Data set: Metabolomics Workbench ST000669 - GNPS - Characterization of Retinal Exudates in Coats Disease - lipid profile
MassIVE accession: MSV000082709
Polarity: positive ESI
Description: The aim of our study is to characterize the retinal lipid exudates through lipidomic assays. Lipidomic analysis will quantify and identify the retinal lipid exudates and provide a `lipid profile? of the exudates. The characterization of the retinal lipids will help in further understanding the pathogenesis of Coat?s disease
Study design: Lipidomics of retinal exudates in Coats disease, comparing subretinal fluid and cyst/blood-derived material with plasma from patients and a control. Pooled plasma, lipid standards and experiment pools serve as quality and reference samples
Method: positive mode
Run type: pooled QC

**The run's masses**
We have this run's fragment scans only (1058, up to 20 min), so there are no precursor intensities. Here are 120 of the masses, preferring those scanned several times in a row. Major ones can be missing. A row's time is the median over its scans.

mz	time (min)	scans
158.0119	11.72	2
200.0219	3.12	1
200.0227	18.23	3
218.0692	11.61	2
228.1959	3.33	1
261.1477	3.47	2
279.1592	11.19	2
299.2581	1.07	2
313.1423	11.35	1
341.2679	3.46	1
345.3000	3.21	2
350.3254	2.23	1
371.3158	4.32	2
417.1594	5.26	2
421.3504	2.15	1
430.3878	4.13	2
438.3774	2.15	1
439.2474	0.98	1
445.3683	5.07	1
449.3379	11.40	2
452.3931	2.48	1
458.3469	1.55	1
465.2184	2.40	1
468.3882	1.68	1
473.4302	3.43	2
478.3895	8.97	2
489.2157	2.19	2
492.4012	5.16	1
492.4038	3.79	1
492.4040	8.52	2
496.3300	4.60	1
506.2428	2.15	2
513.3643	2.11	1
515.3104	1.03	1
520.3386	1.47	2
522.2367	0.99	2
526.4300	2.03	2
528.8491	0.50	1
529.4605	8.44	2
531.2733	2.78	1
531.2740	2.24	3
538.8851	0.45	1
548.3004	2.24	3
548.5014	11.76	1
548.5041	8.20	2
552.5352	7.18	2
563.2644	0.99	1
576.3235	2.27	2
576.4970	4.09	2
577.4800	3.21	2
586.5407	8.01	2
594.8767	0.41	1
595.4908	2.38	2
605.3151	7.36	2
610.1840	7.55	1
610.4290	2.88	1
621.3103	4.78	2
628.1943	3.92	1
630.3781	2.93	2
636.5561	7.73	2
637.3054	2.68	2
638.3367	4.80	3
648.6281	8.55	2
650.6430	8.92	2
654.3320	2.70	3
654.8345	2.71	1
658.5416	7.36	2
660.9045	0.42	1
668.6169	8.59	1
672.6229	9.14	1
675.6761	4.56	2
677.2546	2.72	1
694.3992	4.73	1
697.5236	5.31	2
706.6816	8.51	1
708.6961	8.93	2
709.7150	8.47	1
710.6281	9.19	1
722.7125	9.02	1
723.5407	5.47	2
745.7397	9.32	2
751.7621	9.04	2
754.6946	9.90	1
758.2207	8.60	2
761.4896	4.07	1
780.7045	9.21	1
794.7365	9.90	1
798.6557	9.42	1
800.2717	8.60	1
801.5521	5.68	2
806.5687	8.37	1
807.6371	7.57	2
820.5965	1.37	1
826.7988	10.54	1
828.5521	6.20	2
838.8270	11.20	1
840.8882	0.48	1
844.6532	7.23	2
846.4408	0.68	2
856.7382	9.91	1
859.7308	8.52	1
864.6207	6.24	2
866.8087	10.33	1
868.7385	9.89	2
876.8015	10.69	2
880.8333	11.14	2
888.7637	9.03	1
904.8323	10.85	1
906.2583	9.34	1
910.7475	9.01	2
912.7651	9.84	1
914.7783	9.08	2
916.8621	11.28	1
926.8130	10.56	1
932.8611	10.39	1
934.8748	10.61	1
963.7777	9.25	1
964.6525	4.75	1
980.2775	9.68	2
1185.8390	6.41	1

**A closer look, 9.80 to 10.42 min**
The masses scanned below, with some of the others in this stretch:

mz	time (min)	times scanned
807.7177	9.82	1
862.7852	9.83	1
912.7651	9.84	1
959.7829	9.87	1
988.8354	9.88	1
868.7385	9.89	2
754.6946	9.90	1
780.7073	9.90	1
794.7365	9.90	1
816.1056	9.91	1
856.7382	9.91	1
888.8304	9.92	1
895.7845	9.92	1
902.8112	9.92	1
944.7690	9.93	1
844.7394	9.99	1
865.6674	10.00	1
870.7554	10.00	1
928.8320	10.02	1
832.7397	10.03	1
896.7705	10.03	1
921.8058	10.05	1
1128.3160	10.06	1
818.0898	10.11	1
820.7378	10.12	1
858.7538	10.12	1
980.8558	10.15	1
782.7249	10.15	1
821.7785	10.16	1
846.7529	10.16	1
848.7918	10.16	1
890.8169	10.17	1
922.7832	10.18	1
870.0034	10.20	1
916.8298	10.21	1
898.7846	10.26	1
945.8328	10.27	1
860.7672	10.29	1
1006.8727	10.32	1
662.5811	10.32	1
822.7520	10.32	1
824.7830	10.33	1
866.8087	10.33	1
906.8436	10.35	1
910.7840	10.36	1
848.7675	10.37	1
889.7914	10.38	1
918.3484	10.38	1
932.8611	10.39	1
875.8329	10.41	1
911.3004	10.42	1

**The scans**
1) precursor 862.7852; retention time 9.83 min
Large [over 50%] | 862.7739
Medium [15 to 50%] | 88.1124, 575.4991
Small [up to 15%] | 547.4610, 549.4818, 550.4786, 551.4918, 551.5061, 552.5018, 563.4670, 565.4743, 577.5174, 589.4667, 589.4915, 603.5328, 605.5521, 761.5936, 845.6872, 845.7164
The ion is C54H104NO6+. Estimated probability 0.98.
Peak formulas, by exact mass:
- 563.4670: C35H63O5+
- 575.4991: C37H67O4+
- 577.5174: C37H69O4+
- 603.5328: C39H71O4+

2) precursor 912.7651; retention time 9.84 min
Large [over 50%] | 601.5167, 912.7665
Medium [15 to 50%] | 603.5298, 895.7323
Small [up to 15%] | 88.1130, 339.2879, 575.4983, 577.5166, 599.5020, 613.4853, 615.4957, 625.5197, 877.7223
Ion formula probably C57H102NO7+.
Peak formulas, by exact mass:
- 577.5166: C37H69O4+
- 599.5020: C39H67O4+
- 601.5167: C39H69O4+
- 603.5298: C39H71O4+
- 613.4853: C39H65O5+
- 625.5197: C41H69O4+
- 895.7323: C57H99O7+ (loss of NH3)
- 912.7665: precursor

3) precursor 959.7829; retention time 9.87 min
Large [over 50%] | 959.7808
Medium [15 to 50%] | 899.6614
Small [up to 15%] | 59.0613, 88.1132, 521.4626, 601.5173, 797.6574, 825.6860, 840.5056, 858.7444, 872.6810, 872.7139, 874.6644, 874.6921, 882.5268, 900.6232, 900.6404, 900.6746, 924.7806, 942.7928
The ion is C61H103N2O6+. This ion alone may not settle the call.

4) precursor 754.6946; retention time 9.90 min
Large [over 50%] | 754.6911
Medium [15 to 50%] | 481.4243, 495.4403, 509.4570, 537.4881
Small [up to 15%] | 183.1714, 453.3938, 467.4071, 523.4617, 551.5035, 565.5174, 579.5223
Level 3: TG 43:0 | C46H88O6 | [M+NH4]+. Sum composition; the individual chains are not resolved.
Peak formulas, by exact mass:
- 453.3938: C28H53O4+
- 467.4071: C29H55O4+
- 481.4243: C30H57O4+
- 495.4403: C31H59O4+
- 509.4570: C32H61O4+
- 537.4881: C34H65O4+
- 551.5035: C35H67O4+
- 565.5174: C36H69O4+
- 754.6911: precursor

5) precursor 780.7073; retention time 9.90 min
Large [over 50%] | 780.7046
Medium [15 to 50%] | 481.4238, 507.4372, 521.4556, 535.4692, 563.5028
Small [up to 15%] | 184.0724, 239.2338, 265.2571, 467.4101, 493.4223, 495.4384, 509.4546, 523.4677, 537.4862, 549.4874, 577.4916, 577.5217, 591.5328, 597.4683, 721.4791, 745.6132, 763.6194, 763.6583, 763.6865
[M+NH4]+ of TG 45:1, C48H90O6 (rule-based lipid annotation).
Peak formulas, by exact mass:
- 467.4101: C29H55O4+
- 481.4238: C30H57O4+
- 493.4223: C31H57O4+
- 495.4384: C31H59O4+
- 507.4372: C32H59O4+
- 509.4546: C32H61O4+
- 521.4556: C33H61O4+
- 535.4692: C34H63O4+
- 537.4862: C34H65O4+
- 549.4874: C35H65O4+
- 563.5028: C36H67O4+
- 577.5217: C37H69O4+
- 591.5328: C38H71O4+
- 780.7046: precursor

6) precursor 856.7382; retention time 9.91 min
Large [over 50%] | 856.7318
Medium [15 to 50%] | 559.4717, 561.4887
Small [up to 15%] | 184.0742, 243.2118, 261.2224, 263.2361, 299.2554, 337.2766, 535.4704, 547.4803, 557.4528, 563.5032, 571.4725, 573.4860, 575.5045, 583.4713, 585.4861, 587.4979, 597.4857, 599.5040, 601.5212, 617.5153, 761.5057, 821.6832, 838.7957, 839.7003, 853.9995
The ion is C54H98NO6+. Estimated probability 1.00.
Peak formulas, by exact mass:
- 243.2118: C18H27+
- 261.2224: C18H29O+
- 263.2361: C18H31O+
- 337.2766: C24H35N+•
- 535.4704: C34H63O4+
- 557.4528: C36H61O4+
- 559.4717: C36H63O4+
- 561.4887: C36H65O4+
- 563.5032: C36H67O4+
- 571.4725: C37H63O4+
- 573.4860: C37H65O4+
- 575.5045: C37H67O4+
- 583.4713: C38H63O4+
- 585.4861: C38H65O4+
- 597.4857: C39H65O4+
- 599.5040: C39H67O4+
- 601.5212: C39H69O4+
- 617.5153: C39H69O5+
- 856.7318: precursor

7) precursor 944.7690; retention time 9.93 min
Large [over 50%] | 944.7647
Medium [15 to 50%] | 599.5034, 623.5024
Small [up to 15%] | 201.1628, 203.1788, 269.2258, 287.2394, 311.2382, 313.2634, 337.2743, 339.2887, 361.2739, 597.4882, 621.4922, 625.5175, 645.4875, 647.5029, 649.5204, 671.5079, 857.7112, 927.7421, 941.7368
triacylglycerol; TG 58:10; C61H98O6; [M+NH4]+.
Peak formulas, by exact mass:
- 203.1788: C15H23+
- 269.2258: C20H29+
- 337.2743: C21H37O3+
- 339.2887: C21H39O3+
- 597.4882: C39H65O4+
- 599.5034: C39H67O4+
- 621.4922: C41H65O4+
- 623.5024: C41H67O4+
- 625.5175: C41H69O4+
- 645.4875: C43H65O4+
- 647.5029: C43H67O4+
- 649.5204: C43H69O4+
- 927.7421: C61H99O6+ (loss of NH3)
- 944.7647: precursor

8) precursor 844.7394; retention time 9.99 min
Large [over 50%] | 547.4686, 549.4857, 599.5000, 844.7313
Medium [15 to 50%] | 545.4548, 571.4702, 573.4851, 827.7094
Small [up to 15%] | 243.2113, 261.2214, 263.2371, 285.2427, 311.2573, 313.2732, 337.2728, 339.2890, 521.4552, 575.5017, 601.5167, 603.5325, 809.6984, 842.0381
triacylglycerol; TG 50:4; C53H94O6; [M+NH4]+.
Peak formulas, by exact mass:
- 261.2214: C18H29O+
- 263.2371: C18H31O+
- 545.4548: C35H61O4+
- 547.4686: C35H63O4+
- 549.4857: C35H65O4+
- 571.4702: C37H63O4+
- 573.4851: C37H65O4+
- 575.5017: C37H67O4+
- 599.5000: C39H67O4+
- 601.5167: C39H69O4+
- 809.6984: C53H93O5+ (loss of H2O + NH3)
- 827.7094: C53H95O6+ (loss of NH3)
- 844.7313: precursor

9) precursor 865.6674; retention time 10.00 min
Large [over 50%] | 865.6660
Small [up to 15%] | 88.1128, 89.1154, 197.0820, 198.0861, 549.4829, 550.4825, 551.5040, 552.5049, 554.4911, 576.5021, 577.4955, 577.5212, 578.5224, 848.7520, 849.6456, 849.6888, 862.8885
Elutes with scan 8, and together they fit one molecule, C53H94O6, as [M+NH4]+ there and [M+K]+ here. That would make the ion C53H94KO6+.
Peak formulas, by exact mass:
- 197.0820: C10H13O4+
- 549.4829: C37H66K+
- 551.5040: C35H67O4+
- 576.5021: C39H69K+•
- 577.5212: C37H69O4+
- 865.6660: precursor

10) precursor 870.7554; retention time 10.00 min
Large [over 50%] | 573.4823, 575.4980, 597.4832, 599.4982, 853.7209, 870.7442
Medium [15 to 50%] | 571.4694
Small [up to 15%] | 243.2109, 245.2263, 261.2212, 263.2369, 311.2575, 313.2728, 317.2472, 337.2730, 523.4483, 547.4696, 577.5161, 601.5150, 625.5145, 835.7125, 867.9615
The ion is C55H100NO6+.

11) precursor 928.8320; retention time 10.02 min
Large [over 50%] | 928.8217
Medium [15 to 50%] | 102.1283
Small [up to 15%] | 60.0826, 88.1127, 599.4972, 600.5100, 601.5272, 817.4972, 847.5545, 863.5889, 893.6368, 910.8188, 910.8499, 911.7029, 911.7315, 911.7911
Ion formula probably C59H110NO6+. A better scan would help confirm this. Estimated probability 0.71.

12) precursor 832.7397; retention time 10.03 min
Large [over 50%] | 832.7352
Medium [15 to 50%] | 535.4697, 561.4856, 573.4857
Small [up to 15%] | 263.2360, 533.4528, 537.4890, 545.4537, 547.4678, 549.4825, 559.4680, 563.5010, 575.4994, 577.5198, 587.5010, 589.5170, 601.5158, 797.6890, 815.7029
The ion is C52H98NO6+. Estimated probability 1.00. Class: Glycerolipids.
Peak formulas, by exact mass:
- 533.4528: C34H61O4+
- 535.4697: C34H63O4+
- 537.4890: C34H65O4+
- 545.4537: C35H61O4+
- 547.4678: C35H63O4+
- 559.4680: C36H63O4+
- 561.4856: C36H65O4+
- 563.5010: C36H67O4+
- 573.4857: C37H65O4+
- 575.4994: C37H67O4+
- 587.5010: C38H67O4+
- 589.5170: C38H69O4+
- 601.5158: C39H69O4+
- 832.7352: precursor

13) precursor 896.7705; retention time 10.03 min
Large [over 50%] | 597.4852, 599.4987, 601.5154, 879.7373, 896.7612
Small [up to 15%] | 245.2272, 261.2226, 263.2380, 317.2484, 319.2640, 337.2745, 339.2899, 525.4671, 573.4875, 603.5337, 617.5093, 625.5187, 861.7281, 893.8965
Lipid: TG 54:6 (C57H98O6, [M+NH4]+).
Peak formulas, by exact mass:
- 261.2226: C18H29O+
- 263.2380: C18H31O+
- 337.2745: C21H37O3+
- 597.4852: C39H65O4+
- 599.4987: C39H67O4+
- 601.5154: C39H69O4+
- 861.7281: C57H97O5+ (loss of H2O + NH3)
- 879.7373: C57H99O6+ (loss of NH3)
- 896.7612: precursor

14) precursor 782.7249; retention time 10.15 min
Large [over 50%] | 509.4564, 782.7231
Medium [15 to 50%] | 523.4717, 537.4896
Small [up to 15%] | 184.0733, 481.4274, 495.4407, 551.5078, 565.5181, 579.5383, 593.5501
triacylglycerol; TG 45:0; C48H92O6; [M+NH4]+.
Peak formulas, by exact mass:
- 481.4274: C30H57O4+
- 495.4407: C31H59O4+
- 509.4564: C32H61O4+
- 523.4717: C33H63O4+
- 537.4896: C34H65O4+
- 565.5181: C36H69O4+
- 782.7231: precursor

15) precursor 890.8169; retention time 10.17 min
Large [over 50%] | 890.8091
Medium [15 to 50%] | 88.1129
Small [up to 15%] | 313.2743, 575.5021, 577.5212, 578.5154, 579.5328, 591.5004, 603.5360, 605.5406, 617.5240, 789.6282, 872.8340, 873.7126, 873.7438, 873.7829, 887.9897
The ion is C56H108NO6+. Estimated probability 0.98.
Peak formulas, by exact mass:
- 575.5021: C37H67O4+
- 577.5212: C37H69O4+
- 579.5328: C37H71O4+
- 591.5004: C37H67O5+
- 603.5360: C39H71O4+
- 890.8091: precursor

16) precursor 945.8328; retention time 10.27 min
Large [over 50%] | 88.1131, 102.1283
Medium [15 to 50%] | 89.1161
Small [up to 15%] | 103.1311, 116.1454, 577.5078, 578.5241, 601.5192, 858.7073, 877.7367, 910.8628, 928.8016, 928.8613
Fragments with one fitting formula: 102.1283 C6H16N+, 88.1131 C5H14N+.

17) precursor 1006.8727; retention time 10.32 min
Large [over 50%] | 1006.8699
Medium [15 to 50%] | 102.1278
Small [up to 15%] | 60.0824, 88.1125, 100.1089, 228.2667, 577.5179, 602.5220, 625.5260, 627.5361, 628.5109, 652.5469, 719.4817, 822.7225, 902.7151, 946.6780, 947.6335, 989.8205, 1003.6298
Fragments with one fitting formula: 102.1278 C6H16N+, 88.1125 C5H14N+.

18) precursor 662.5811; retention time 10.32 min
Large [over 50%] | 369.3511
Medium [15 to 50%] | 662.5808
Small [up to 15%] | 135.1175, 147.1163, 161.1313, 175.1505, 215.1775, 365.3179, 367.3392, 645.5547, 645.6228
Tentative: CE 18:4 (C45H72O2, [M+NH4]+).
Peak formulas, by exact mass:
- 135.1175: C10H15+
- 147.1163: C11H15+
- 161.1313: C12H17+
- 365.3179: C27H41+
- 369.3511: C27H45+
- 662.5808: precursor

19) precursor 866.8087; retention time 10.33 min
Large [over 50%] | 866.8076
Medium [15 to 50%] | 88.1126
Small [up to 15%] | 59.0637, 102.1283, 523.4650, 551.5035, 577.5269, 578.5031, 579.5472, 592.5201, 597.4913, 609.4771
Fragments with one fitting formula: 102.1283 C6H16N+, 88.1126 C5H14N+.

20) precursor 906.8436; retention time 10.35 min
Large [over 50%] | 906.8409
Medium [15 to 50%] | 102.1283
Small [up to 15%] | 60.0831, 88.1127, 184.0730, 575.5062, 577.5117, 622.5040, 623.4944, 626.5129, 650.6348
Ion formula probably C57H112NO6+. Estimated probability 0.84.

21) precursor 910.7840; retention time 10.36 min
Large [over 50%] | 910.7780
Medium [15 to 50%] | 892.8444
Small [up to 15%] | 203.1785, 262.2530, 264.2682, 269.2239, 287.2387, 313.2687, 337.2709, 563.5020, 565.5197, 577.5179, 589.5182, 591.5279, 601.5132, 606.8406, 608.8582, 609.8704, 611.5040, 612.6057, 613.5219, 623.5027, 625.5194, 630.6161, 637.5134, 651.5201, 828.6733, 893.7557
The ion is C58H104NO6+. Estimated probability 0.99.
Peak formulas, by exact mass:
- 203.1785: C15H23+
- 262.2530: C18H32N+
- 264.2682: C18H34N+
- 287.2387: C20H31O+
- 563.5020: C36H67O4+
- 565.5197: C36H69O4+
- 577.5179: C37H69O4+
- 589.5182: C38H69O4+
- 611.5040: C40H67O4+
- 612.6057: C42H78NO+
- 613.5219: C40H69O4+
- 623.5027: C41H67O4+
- 625.5194: C41H69O4+
- 630.6161: C42H80NO2+
- 893.7557: C58H101O6+ (loss of NH3)
- 910.7780: precursor

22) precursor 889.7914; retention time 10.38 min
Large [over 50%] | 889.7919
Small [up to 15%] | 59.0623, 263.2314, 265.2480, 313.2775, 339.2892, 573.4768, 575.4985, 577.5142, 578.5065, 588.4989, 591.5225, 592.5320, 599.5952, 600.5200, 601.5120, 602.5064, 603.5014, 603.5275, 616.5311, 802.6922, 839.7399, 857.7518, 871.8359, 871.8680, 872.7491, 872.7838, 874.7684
Ion formula probably C55H105N2O6+. This ion alone may not settle the call. Estimated probability 0.75.
Peak formulas, by exact mass:
- 263.2314: C13H31N2O3+
- 339.2892: C21H39O3+
- 573.4768: C36H63NO4+•
- 575.4985: C32H67N2O6+
- 577.5142: C32H69N2O6+
- 588.4989: C37H66NO4+
- 591.5225: C37H69NO4+•
- 592.5320: C37H70NO4+
- 599.5952: C38H79O4+
- 600.5200: C35H70NO6+
- 601.5120: C34H69N2O6+
- 603.5014: C38H67O5+
- 603.5275: C34H71N2O6+
- 616.5311: C39H70NO4+
- 802.6922: C50H92NO6+ (loss of C5H13N)
- 857.7518: C54H99NO6+•
- 874.7684: C54H102N2O6+•
- 889.7919: precursor

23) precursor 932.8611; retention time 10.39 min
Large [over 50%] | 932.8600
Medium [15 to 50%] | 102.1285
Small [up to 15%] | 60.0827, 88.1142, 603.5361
Ion formula probably C59H114NO6+. A better scan would help confirm this. Estimated probability 0.79.
Peak formulas, by exact mass:
- 603.5361: C39H71O4+
- 932.8600: precursor

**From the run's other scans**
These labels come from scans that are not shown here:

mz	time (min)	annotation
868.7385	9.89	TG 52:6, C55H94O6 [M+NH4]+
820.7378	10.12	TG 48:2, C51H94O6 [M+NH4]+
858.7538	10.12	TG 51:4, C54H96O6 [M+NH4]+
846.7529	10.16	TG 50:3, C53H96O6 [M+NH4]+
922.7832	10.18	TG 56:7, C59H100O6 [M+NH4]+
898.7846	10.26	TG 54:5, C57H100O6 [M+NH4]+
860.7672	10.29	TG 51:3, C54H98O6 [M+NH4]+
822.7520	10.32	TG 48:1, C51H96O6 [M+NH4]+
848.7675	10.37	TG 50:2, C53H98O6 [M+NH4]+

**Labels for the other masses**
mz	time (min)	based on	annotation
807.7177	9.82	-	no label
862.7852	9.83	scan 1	C54H104NO6+
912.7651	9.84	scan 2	tentatively C57H102NO7+
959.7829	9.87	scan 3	probably C61H103N2O6+
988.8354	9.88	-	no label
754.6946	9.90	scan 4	TG 43:0, C46H88O6 [M+NH4]+
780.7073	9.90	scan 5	TG 45:1, C48H90O6 [M+NH4]+
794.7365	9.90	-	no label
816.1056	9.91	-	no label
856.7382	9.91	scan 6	C54H98NO6+
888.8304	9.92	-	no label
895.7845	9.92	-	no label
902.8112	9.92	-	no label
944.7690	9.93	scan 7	TG 58:10, C61H98O6 [M+NH4]+
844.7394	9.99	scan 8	TG 50:4, C53H94O6 [M+NH4]+
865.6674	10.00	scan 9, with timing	probably [M+K]+ of the molecule that gives 844.7394 (TG 50:4)
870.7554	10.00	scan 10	probably C55H100NO6+
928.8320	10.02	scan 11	tentatively C59H110NO6+
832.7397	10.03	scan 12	C52H98NO6+
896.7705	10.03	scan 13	TG 54:6, C57H98O6 [M+NH4]+
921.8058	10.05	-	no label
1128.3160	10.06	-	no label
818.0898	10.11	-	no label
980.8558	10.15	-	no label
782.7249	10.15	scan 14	TG 45:0, C48H92O6 [M+NH4]+
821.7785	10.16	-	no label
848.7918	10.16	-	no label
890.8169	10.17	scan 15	C56H108NO6+
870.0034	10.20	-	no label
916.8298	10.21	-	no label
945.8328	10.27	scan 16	no label
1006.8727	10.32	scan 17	no label
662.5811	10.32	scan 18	tentatively CE 18:4 or an isomer, C45H72O2 [M+NH4]+
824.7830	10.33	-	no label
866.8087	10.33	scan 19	no label
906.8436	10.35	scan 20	tentatively C57H112NO6+
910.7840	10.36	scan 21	C58H104NO6+
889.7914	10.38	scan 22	tentatively C55H105N2O6+
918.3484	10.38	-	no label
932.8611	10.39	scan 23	tentatively C59H114NO6+
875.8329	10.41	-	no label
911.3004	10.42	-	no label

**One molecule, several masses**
- At 9.99 min, 2 masses probably come from one molecule, TG 50:4 (C53H94O6): 844.7394 [M+NH4]+ and 865.6674 [M+K]+.